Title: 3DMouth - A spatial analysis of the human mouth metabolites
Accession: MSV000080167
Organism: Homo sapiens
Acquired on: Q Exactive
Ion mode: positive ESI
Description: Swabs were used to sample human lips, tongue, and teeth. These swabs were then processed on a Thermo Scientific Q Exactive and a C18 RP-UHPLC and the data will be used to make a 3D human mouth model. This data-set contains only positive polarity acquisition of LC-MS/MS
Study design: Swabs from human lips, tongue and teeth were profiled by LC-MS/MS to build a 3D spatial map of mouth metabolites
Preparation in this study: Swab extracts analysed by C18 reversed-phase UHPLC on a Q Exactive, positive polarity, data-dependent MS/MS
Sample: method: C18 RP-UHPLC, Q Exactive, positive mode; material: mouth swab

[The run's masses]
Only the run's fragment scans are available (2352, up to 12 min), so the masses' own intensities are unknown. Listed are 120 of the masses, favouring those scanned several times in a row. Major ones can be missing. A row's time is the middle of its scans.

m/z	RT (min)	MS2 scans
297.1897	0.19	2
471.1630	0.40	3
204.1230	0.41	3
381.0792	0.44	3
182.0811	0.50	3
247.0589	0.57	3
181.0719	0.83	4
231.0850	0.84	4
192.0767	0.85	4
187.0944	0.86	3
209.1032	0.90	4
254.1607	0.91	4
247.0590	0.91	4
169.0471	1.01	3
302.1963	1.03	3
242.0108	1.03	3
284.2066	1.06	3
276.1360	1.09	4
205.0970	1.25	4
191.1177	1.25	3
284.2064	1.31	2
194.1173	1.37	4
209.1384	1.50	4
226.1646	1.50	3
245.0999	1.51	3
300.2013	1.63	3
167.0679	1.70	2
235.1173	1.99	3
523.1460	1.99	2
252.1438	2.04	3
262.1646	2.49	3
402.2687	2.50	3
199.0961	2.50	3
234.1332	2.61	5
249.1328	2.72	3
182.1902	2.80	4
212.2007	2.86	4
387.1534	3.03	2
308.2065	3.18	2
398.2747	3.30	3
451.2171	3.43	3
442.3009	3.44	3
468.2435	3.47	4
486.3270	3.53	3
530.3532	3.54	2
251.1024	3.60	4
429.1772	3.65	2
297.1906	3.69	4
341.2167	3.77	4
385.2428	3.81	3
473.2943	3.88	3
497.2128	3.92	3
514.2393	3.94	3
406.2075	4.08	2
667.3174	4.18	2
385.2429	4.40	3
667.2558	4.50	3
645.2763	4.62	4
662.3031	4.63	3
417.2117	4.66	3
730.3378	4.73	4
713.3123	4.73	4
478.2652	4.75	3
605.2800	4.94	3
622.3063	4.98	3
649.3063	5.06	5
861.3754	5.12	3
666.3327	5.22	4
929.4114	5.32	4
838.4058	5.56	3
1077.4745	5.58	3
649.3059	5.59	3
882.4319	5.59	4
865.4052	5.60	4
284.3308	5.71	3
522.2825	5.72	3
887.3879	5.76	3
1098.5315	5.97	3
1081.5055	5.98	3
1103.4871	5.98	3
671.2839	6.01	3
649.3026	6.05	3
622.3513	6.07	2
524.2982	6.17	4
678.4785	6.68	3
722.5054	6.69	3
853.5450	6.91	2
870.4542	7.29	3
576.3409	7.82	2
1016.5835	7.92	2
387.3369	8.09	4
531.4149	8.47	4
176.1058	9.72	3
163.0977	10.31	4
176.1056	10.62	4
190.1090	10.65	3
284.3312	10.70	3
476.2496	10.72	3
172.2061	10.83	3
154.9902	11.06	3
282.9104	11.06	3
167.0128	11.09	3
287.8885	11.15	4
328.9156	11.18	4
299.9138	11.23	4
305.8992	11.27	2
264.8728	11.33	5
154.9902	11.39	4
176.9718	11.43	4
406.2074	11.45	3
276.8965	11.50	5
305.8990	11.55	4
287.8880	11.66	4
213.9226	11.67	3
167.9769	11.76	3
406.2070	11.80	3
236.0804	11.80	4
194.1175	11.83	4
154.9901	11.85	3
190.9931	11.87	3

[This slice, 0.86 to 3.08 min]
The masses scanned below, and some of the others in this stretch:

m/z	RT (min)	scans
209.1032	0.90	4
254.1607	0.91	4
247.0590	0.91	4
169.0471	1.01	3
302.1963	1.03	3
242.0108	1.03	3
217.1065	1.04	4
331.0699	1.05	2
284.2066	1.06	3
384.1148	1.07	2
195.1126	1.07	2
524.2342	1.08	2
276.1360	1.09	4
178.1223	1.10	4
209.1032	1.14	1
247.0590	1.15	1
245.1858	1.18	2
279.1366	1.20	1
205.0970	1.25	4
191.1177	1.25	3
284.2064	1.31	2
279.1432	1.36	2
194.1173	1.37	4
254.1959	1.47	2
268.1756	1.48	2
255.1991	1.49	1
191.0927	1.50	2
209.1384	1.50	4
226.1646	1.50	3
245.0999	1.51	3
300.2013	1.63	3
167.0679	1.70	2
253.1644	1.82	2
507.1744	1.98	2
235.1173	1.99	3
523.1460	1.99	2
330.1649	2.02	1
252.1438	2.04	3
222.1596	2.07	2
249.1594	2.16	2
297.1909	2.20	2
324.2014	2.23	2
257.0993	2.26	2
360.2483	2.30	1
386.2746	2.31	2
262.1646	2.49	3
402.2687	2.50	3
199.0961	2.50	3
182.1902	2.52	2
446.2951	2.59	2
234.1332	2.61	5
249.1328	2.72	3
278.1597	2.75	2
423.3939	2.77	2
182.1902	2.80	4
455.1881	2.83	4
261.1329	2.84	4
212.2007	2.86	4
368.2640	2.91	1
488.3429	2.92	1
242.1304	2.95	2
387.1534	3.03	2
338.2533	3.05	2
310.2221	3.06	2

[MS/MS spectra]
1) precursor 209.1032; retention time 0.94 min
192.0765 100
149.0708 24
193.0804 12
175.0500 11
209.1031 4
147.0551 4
The ion is C9H13N4O2+. (p = 1.00).
Annotated peaks: m/z 149.0708 C8H9N2O+ (CH4N2O lost); m/z 192.0765 C9H10N3O2+ (NH3 lost); m/z 209.1031 precursor

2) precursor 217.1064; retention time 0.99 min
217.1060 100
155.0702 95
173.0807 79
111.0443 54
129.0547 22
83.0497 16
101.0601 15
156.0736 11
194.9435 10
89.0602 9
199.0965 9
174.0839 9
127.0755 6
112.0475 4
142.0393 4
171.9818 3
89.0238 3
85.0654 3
The ion is C10H17O5+. (p = 0.99).
Annotated peaks: m/z 83.0497 C5H7O+ (C5H10O4 lost); m/z 89.0602 C4H9O2+ (C6H8O3 lost); m/z 101.0601 C5H9O2+ (C5H8O3 lost); m/z 111.0443 C6H7O2+ (C4H10O3 lost); m/z 127.0755 C7H11O2+ (C3H6O3 lost); m/z 129.0547 C6H9O3+ (C4H8O2 lost); m/z 199.0965 C10H15O4+ (H2O lost); m/z 217.1060 precursor

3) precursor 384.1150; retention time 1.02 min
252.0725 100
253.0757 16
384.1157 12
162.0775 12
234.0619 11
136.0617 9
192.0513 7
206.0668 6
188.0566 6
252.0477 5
Putatively S-N6-succinyladenosine (C14H17N5O8, [M+H]+): O=C(O)CC(Nc1ncnc2c1ncn2C1OC(CO)C(O)C1O)C(=O)O Isomers are not excluded.

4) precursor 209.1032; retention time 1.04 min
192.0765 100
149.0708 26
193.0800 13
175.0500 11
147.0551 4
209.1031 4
The ion is C9H13N4O2+. (p = 1.00).
Annotated peaks: m/z 147.0551 C8H7N2O+ (CH6N2O lost); m/z 149.0708 C8H9N2O+ (CH4N2O lost); m/z 192.0765 C9H10N3O2+ (NH3 lost); m/z 209.1031 precursor

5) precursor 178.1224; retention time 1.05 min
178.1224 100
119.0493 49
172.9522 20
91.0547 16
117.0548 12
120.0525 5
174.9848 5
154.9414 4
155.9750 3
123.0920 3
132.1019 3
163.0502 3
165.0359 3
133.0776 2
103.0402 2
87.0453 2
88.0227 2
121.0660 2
The ion is C11H16NO+. (p = 1.00).
Annotated peaks: m/z 91.0547 C7H7+ (C4H9NO lost); m/z 119.0493 C8H7O+ (C3H9N lost); m/z 178.1224 precursor

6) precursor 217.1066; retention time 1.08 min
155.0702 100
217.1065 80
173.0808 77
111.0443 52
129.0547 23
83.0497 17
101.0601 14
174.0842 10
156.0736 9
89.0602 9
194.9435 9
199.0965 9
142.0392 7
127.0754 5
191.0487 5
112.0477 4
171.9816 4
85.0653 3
The ion is C10H17O5+. (p = 0.99).
Annotated peaks: m/z 83.0497 C5H7O+ (C5H10O4 lost); m/z 89.0602 C4H9O2+ (C6H8O3 lost); m/z 101.0601 C5H9O2+ (C5H8O3 lost); m/z 111.0443 C6H7O2+ (C4H10O3 lost); m/z 127.0754 C7H11O2+ (C3H6O3 lost); m/z 129.0547 C6H9O3+ (C4H8O2 lost); m/z 199.0965 C10H15O4+ (H2O lost); m/z 217.1065 precursor

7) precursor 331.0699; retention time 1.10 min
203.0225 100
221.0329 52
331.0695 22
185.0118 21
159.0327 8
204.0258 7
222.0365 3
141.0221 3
Precursor loses C6H10O4 to 185.0118. No formula scored well. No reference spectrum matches.

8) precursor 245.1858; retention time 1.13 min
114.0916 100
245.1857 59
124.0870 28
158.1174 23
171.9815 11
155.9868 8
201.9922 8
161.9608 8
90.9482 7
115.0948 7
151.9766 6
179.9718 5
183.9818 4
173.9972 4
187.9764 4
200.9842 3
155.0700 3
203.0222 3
Likely formula C12H24N2O3 ([M+H]+, ion C12H25N2O3+). (p = 0.82).
Annotated peaks: m/z 114.0916 C6H12NO+ (C6H13NO2 lost); m/z 158.1174 C8H16NO2+ (C4H9NO lost); m/z 245.1857 precursor

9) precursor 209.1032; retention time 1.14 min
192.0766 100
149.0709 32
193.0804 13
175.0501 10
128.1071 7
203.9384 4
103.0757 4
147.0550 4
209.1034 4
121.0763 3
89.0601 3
The ion is C9H13N4O2+. (p = 1.00).
Structure candidates, most likely first: [3-(carbamoylamino)-4-methylphenyl]urea, Cc1ccc(NC(N)=O)cc1NC(N)=O as [M+H]+, p=19%; [3-(carbamoylamino)-2-methylphenyl]urea, Cc1c(NC(N)=O)cccc1NC(N)=O as [M+H]+, p=6%; (3-isocyanato-4-methylphenyl)urea, Cc1ccc(NC(N)=O)cc1N=C=O as [M+NH4]+, p=5%; something else, p=70%
Annotated peaks: m/z 103.0757 C5H11O2+ (C4H2N4 lost); m/z 149.0709 C8H9N2O+ (CH4N2O lost); m/z 192.0766 C9H10N3O2+ (NH3 lost); m/z 209.1034 precursor

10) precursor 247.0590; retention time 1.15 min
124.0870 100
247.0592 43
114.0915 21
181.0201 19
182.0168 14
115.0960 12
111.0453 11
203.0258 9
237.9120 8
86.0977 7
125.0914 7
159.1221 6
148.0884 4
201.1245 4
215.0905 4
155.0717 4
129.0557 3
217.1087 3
The ion is C9H12KN4O2+. This ion alone may not settle the call. (p = 0.91).
Annotated peaks: m/z 111.0453 C6H7O2+ (C3H5KN4 lost); m/z 114.0915 C6H12NO+ (C3KN3O lost); m/z 124.0870 C6H10N3+ (C3H2KNO2 lost); m/z 148.0884 C8H10N3+ (CH2KNO2 lost); m/z 247.0592 precursor

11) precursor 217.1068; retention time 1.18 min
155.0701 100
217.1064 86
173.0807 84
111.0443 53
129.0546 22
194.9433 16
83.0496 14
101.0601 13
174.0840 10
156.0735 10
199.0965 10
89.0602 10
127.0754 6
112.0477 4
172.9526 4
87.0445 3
The ion is C10H17O5+. (p = 0.99).
Annotated peaks: m/z 83.0496 C5H7O+ (C5H10O4 lost); m/z 89.0602 C4H9O2+ (C6H8O3 lost); m/z 101.0601 C5H9O2+ (C5H8O3 lost); m/z 111.0443 C6H7O2+ (C4H10O3 lost); m/z 127.0754 C7H11O2+ (C3H6O3 lost); m/z 129.0546 C6H9O3+ (C4H8O2 lost); m/z 199.0965 C10H15O4+ (H2O lost); m/z 217.1064 precursor

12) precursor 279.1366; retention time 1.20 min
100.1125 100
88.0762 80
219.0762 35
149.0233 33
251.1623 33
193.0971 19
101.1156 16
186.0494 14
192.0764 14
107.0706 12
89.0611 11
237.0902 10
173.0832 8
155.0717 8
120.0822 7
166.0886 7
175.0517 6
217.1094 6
Fragments with one fitting formula: 120.0822 C8H10N+, 107.0706 C4H11O3+, 100.1125 C6H14N+, 89.0611 C4H9O2+, 88.0762 C4H10NO+. No formula scored well. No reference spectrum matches.

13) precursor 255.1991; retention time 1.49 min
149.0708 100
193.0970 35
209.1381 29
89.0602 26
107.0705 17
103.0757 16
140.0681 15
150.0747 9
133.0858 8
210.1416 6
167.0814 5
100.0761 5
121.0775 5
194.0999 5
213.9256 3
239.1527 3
No formula scored well. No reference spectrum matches.

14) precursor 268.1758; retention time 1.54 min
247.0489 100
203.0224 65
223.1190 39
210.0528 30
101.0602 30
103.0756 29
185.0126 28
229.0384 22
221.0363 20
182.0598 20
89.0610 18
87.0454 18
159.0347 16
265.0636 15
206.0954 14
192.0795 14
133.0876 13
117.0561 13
Likely formula C11H22O6 ([M+NH4]+, ion C11H26NO6+). Much of the strong signal is not assigned to this ion.

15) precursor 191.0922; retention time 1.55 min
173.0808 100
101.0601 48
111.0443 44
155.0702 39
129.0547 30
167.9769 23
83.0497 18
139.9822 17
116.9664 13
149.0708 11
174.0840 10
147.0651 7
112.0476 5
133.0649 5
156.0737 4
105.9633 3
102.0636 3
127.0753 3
Tentative composition C8H15O5+. A better scan would help confirm this. (p = 0.68).
Structure candidates for C8H14O5 [M+H]+, most likely first: 6-(2-hydroxyethoxy)-6-oxohexanoic acid, O=C(O)CCCCC(=O)OCCO, p=24%; 5-(2-hydroxy-1,3-dioxolan-2-yl)pentanoic acid, O=C(O)CCCCC1(O)OCCO1, p=3%; something else, p=73%
Annotated peaks: m/z 83.0497 C5H7O+ (C3H8O4 lost); m/z 101.0601 C5H9O2+ (C3H6O3 lost); m/z 111.0443 C6H7O2+; m/z 129.0547 C6H9O3+ (C2H6O2 lost); m/z 147.0651 C6H11O4+ (C2H4O lost)

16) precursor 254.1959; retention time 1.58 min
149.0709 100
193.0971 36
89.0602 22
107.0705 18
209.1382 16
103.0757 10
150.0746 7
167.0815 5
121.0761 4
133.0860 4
Precursor loses C2H7N to 209.1382. Fragments with one fitting formula: 107.0705 C4H11O3+. No formula scored well. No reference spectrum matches.

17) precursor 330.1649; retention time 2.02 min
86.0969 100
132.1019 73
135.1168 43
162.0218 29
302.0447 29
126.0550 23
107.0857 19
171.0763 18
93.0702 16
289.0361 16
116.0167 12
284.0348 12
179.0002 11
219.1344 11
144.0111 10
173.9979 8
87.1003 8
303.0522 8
Fragments with one fitting formula: 135.1168 C10H15+, 107.0857 C8H11+, 93.0702 C7H9+, 86.0969 C5H12N+. Candidate ion formulas, none certain: C14H24N3O6+ 0.14. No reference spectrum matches.

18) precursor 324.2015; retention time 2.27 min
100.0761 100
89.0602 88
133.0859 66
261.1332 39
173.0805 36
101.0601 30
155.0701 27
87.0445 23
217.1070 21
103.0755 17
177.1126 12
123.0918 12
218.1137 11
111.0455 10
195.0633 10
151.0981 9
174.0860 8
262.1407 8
Tentative composition C14H30NO7+. A better scan would help confirm this. (p = 0.89).
Annotated peaks: m/z 87.0445 C4H7O2+; m/z 89.0602 C4H9O2+; m/z 101.0601 C5H9O2+; m/z 103.0755 C5H11O2+; m/z 111.0455 C6H7O2+; m/z 133.0859 C6H13O3+ (C8H17NO4 lost); m/z 151.0981 C6H15O4+ (C8H15NO3 lost); m/z 177.1126 C8H17O4+ (C6H13NO3 lost); m/z 261.1332 C12H21O6+

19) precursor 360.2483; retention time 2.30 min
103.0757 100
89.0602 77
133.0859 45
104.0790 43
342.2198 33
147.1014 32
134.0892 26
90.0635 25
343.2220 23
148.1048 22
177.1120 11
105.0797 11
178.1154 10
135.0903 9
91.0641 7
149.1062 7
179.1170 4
Precursor loses NH3 to 343.2220. Candidate ion formulas, none certain: C17H34N3O5+ 0.75. If right, neutral C17H33N3O5, [M+H]+. Under C17H34N3O5+: fragment formulas: 343.2220 C17H31N2O5+, 147.1014 C7H15O3+, 103.0757 C5H11O2+. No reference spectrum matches.

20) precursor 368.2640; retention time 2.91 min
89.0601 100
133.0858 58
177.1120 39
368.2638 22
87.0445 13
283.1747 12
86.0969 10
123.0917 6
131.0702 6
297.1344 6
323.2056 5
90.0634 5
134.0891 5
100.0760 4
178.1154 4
Tentative composition C17H38NO7+. This ion alone may not settle the call. (p = 0.78).
Annotated peaks: m/z 86.0969 C5H12N+; m/z 87.0445 C4H7O2+; m/z 89.0601 C4H9O2+; m/z 131.0702 C6H11O3+; m/z 133.0858 C6H13O3+; m/z 177.1120 C8H17O4+ (C9H21NO3 lost); m/z 283.1747 C12H27O7+ (C5H11N lost); m/z 323.2056 C15H31O7+ (C2H7N lost); m/z 368.2638 precursor

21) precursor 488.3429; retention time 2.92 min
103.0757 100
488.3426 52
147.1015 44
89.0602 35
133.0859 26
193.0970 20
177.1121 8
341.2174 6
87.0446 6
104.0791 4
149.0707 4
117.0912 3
Likely formula C22H46O10 ([M+NH4]+, ion C22H50NO10+). (p = 0.86). Likely class: Organooxygen compounds. A better scan would help confirm this.
Structure candidates for C22H46O10 [M+NH4]+, most likely first: CCCOCCOCCOCCOCCOCCOCCOCCOCCOCCOC, p=40%; COCCOCCOCCOCCOCCOCCOCCOCCOCCOC(C)C, p=11%; something else, p=49%
Annotated peaks: m/z 87.0446 C4H7O2+; m/z 89.0602 C4H9O2+; m/z 103.0757 C5H11O2+; m/z 133.0859 C6H13O3+; m/z 147.1015 C7H15O3+; m/z 177.1121 C8H17O4+; m/z 341.2174 C15H33O8+ (C7H17NO2 lost); m/z 488.3426 precursor

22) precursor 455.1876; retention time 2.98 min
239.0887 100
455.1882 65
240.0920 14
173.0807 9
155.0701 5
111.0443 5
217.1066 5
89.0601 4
Tentative composition C20H32NaO10+. (p = 0.66).
Annotated peaks: m/z 111.0443 C6H7O2+; m/z 239.0887 C10H16NaO5+; m/z 455.1882 precursor

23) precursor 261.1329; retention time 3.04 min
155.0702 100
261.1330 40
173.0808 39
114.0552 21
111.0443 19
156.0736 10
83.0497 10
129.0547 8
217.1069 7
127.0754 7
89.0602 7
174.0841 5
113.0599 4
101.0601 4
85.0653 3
Tentative composition C12H21O6+. May be an in-source fragment. (p = 0.59).
Annotated peaks: m/z 83.0497 C5H7O+ (C7H14O5 lost); m/z 89.0602 C4H9O2+ (C8H12O4 lost); m/z 111.0443 C6H7O2+ (C6H14O4 lost); m/z 127.0754 C7H11O2+ (C5H10O4 lost); m/z 129.0547 C6H9O3+ (C6H12O3 lost); m/z 217.1069 C10H17O5+ (C2H4O lost); m/z 261.1330 precursor

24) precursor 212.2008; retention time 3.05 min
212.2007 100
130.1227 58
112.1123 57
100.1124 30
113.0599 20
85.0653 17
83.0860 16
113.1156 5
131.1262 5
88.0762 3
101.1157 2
Likely formula C13H25NO ([M+H]+, ion C13H26NO+). (p = 0.73).
Annotated peaks: m/z 83.0860 C6H11+ (C7H15NO lost); m/z 85.0653 C5H9O+ (C8H17N lost); m/z 88.0762 C4H10NO+ (C9H16 lost); m/z 100.1124 C6H14N+ (C7H12O lost); m/z 112.1123 C7H14N+ (C6H12O lost); m/z 130.1227 C7H16NO+ (C6H10 lost); m/z 212.2007 precursor

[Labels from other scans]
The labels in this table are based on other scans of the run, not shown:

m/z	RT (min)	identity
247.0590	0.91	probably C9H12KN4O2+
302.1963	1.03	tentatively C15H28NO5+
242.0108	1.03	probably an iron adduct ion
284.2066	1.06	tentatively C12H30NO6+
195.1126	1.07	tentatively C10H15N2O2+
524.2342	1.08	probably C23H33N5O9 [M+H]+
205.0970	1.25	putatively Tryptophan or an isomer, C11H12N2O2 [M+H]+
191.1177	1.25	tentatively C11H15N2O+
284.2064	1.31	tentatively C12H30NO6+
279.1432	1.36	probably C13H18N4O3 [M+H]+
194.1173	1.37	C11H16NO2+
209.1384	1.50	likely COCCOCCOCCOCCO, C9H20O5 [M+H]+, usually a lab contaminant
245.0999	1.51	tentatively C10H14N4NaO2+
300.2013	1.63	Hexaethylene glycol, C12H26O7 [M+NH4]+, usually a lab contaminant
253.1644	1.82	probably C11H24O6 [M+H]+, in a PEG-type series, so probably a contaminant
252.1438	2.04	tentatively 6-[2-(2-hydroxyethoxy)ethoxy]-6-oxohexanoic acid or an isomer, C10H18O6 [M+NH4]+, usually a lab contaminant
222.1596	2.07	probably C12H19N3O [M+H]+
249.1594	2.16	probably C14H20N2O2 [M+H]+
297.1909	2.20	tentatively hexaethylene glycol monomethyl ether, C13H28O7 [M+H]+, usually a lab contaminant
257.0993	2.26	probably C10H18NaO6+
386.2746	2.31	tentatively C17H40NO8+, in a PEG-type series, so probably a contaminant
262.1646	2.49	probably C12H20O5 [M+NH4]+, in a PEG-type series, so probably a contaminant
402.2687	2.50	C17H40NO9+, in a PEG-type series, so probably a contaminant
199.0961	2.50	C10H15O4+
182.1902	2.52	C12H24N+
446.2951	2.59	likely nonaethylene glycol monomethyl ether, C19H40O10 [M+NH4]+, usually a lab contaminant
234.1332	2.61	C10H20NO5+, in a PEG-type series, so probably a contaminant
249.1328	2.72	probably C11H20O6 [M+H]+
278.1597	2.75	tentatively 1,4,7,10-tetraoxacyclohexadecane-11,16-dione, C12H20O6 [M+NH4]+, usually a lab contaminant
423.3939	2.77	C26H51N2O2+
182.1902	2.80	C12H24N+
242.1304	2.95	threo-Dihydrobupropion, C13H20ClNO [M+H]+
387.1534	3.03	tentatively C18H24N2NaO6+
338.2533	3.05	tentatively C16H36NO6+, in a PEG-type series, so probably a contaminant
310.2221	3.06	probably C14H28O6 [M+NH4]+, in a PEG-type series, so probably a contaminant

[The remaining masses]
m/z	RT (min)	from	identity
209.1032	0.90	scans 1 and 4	C9H13N4O2+
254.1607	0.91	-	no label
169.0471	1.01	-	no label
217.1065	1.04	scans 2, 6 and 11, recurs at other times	C10H17O5+ (perhaps background, or a peak's tail)
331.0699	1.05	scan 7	no label
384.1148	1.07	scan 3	putatively S-N6-succinyladenosine, C14H17N5O8 [M+H]+
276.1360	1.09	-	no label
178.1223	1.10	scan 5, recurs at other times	C11H16NO+ (perhaps background, or a peak's tail)
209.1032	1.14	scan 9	C9H13N4O2+
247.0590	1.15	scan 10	probably C9H12KN4O2+
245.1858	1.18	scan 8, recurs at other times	probably C12H24N2O3 [M+H]+ (perhaps background, or a peak's tail)
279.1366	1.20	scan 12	no label
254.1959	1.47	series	likely an ethoxylated polymer, in a series 44.026 Da apart in neutral mass
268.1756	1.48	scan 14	probably C11H22O6 [M+NH4]+ (the spectrum may be mixed)
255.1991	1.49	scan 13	no label
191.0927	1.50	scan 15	tentatively C8H15O5+
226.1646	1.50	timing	probably [M+NH4]+ of the molecule that gives 209.1384 (likely COCCOCCOCCOCCO), usually a lab contaminant
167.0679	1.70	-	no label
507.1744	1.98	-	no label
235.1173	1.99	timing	probably [M+H]+ of the molecule that gives 252.1438 (C10H18O6), usually a lab contaminant
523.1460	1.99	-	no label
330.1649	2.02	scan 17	no label
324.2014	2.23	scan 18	tentatively C14H30NO7+
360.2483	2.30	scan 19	no label
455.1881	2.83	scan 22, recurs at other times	tentatively C20H32NaO10+ (perhaps background, or a peak's tail)
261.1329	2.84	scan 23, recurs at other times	tentatively C12H21O6+ (perhaps background, or a peak's tail)
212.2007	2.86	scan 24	probably C13H25NO [M+H]+
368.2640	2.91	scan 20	tentatively C17H38NO7+
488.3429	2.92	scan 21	probably C22H46O10 [M+NH4]+, in a PEG-type series, so probably a contaminant

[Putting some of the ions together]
- At 1.50 min, 2 masses probably come from one molecule, likely COCCOCCOCCOCCO (C9H20O5), usually a lab contaminant: 209.1384 [M+H]+ and 226.1646 [M+NH4]+.
- At 2.04 min, 2 masses probably come from one molecule, tentatively 6-[2-(2-hydroxyethoxy)ethoxy]-6-oxohexanoic acid or an isomer (C10H18O6), usually a lab contaminant: 252.1438 [M+NH4]+ and 235.1173 [M+H]+.